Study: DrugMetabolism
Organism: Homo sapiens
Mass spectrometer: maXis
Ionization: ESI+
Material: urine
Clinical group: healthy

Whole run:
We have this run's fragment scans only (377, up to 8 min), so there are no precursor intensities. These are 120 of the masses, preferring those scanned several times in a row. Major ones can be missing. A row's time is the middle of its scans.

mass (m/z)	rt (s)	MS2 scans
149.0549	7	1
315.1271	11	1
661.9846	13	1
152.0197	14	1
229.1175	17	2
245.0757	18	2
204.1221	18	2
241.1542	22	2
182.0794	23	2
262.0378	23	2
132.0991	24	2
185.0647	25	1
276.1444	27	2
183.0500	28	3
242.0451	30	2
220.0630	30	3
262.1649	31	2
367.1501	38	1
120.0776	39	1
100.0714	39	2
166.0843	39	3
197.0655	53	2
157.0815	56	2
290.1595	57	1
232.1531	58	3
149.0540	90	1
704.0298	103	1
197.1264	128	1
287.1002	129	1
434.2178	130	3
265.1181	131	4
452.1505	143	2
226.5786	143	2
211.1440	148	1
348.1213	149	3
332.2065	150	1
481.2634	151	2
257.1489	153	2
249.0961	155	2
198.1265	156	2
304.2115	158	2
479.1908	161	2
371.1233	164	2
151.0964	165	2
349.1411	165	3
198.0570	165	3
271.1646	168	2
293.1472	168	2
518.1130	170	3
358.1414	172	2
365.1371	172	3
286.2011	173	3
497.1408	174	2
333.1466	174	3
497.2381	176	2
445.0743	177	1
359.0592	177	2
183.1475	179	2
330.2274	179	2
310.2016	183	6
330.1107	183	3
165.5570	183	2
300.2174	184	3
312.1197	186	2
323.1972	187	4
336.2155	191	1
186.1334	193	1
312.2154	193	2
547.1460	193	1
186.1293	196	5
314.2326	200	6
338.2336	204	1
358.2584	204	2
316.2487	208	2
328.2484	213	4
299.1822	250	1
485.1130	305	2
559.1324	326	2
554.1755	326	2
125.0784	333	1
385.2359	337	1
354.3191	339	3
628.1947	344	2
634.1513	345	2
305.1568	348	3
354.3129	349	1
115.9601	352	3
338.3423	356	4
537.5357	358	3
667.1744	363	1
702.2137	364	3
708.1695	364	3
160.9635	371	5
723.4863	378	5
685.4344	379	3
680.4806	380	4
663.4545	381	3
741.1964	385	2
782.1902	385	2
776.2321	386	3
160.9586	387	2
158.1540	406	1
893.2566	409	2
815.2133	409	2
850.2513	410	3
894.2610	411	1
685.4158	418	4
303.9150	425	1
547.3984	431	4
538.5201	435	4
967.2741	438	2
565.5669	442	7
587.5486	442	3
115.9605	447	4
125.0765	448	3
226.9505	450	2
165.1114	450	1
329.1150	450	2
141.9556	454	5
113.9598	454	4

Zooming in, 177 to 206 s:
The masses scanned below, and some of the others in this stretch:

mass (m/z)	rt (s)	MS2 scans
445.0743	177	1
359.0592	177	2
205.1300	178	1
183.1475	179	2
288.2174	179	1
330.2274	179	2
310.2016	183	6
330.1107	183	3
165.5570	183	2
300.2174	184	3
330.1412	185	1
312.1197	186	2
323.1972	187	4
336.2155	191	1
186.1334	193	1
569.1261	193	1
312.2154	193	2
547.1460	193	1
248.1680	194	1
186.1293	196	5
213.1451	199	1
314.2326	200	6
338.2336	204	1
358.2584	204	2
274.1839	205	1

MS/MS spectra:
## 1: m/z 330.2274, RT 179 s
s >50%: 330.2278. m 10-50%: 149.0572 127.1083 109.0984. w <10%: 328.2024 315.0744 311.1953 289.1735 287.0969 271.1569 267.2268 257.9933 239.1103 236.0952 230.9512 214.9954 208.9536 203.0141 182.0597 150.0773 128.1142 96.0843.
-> Composition C17H32NO5+; not identified further. This scan alone may not settle the call.

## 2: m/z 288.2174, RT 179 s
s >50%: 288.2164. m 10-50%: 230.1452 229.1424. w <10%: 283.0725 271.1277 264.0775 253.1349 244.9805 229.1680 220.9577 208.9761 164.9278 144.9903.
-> Composition C15H30NO4+; not identified further. This scan alone may not settle the call.

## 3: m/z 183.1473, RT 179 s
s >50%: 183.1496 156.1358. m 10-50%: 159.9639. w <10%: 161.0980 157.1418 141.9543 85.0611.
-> Composition C10H19N2O+; not identified further. This scan alone may not settle the call. Some main peaks are unassigned, so the spectrum may be mixed.

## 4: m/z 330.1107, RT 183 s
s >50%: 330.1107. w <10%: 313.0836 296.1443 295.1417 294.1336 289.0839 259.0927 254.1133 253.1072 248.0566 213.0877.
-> Ion formula probably C16H17ClN5O+.
Peak assignments: 248.0566 C12H11ClN3O+ (loss of C4H6N2); 253.1072 C14H13N4O+ (loss of C2H4ClN); 289.0839 C14H14ClN4O+ (loss of C2H3N); 294.1336 C16H16N5O+ (loss of HCl); 313.0836 C16H14ClN4O+ (loss of NH3); 330.1107 C16H17ClN5O+ (precursor)

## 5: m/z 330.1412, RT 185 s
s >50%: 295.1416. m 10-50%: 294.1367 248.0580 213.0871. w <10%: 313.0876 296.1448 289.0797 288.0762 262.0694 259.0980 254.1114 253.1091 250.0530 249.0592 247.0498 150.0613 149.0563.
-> Reads as metal adduct ion.

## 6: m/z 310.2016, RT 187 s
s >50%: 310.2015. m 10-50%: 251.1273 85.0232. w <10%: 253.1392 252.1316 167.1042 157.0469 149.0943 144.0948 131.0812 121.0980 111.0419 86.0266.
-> Composition C17H28NO4+; not identified further.

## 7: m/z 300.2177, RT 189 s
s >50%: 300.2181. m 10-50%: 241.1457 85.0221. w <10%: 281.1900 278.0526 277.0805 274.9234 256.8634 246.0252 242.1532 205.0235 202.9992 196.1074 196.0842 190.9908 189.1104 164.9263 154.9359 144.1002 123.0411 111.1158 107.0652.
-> Ion formula probably C16H30NO4+. This scan alone may not settle the call.

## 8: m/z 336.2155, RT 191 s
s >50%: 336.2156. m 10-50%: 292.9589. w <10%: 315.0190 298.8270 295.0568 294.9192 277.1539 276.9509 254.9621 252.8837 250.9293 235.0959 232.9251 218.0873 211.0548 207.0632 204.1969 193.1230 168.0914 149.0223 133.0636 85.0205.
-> Ion formula probably C19H30NO4+. This scan alone may not settle the call.

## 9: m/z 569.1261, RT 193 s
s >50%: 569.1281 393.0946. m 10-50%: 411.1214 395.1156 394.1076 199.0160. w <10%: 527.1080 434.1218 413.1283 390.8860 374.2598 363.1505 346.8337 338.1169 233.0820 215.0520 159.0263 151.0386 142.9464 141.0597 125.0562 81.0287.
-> Ion formula probably C26H26NaO13+.
Peak assignments: 125.0562 C5H10NaO2+; 151.0386 C8H7O3+; 159.0263 C4H8NaO5+; 233.0820 C13H13O4+; 527.1080 C24H24NaO12+ (loss of C2H2O); 569.1281 C26H26NaO13+ (precursor)

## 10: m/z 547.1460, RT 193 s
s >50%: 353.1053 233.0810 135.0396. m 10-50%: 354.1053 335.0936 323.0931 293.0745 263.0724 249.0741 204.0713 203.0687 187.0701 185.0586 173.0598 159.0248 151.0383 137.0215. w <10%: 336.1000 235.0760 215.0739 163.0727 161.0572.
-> C26H27O13+; most likely C26H26O13 as [M+H]+. No structure assigned.
Peak assignments: 137.0215 C7H5O3+; 151.0383 C8H7O3+; 173.0598 C11H9O2+; 185.0586 C12H9O2+; 203.0687 C12H11O3+; 215.0739 C6H15O8+; 233.0810 C13H13O4+; 235.0760 C16H11O2+; 249.0741 C13H13O5+; 263.0724 C10H15O8+; 335.0936 C13H19O10+

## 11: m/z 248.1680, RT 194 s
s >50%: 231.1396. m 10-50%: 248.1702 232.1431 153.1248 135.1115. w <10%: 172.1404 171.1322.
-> Ion formula probably C12H26NO2S+. Another ion of the same compound would help confirm this.
Peak assignments: 231.1396 C12H23O2S+ (loss of NH3)

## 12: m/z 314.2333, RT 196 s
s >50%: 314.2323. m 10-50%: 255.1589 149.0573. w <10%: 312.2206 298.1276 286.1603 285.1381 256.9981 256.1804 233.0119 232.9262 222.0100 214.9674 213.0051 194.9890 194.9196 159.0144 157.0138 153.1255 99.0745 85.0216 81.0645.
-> Composition C17H32NO4+; not identified further. This scan alone may not settle the call.
Peak assignments: 149.0573 C9H9O2+; 153.1255 C10H17O+; 255.1589 C14H23O4+ (loss of C3H9N); 314.2323 C17H32NO4+ (precursor)

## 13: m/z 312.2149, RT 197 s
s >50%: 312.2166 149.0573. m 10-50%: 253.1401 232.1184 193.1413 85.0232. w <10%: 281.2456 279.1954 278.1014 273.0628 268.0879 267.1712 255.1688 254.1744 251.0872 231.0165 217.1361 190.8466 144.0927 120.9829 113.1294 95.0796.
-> Ion formula probably C17H30NO4+. This scan alone may not settle the call.
Peak assignments: 149.0573 C9H9O2+; 193.1413 C9H21O4+; 253.1401 C14H21O4+ (loss of C3H9N); 254.1744 C14H24NO3+ (loss of C3H6O); 312.2166 C17H30NO4+ (precursor)

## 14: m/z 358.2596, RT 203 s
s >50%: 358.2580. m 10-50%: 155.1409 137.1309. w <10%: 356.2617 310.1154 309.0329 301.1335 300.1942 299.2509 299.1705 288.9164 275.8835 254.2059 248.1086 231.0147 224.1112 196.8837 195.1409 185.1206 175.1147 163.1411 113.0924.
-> Composition C19H36NO5+; not identified further. This scan alone may not settle the call.

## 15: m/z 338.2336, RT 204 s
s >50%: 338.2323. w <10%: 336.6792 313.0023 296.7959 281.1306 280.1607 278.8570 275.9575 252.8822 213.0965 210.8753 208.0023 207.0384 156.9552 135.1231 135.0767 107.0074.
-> Ion formula probably C19H32NO4+. This scan alone may not settle the call.

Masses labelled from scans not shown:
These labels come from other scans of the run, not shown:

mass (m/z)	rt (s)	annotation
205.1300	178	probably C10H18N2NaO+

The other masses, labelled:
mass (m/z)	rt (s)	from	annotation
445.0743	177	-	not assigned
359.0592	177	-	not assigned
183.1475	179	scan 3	probably C10H19N2O+ (the spectrum may be mixed)
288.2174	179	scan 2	probably C15H30NO4+
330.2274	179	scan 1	probably C17H32NO5+
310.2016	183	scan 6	probably C17H28NO4+
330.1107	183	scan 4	tentatively C16H17ClN5O+
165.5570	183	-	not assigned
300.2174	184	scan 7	tentatively C16H30NO4+
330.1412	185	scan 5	probably a metal adduct ion
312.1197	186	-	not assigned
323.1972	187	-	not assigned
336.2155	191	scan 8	tentatively C19H30NO4+
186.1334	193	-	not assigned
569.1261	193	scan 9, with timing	probably [M+Na]+ of the molecule that gives 547.1460 (C26H26O13)
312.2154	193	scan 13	tentatively C17H30NO4+
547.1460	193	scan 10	probably C26H26O13 [M+H]+
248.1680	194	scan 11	tentatively C12H26NO2S+
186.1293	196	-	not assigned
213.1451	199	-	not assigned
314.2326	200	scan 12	probably C17H32NO4+
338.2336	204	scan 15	tentatively C19H32NO4+
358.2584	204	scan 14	probably C19H36NO5+
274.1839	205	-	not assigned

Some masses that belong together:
- At 193 s, 2 masses probably come from one molecule, C26H26O13: 547.1460 [M+H]+ and 569.1261 [M+Na]+.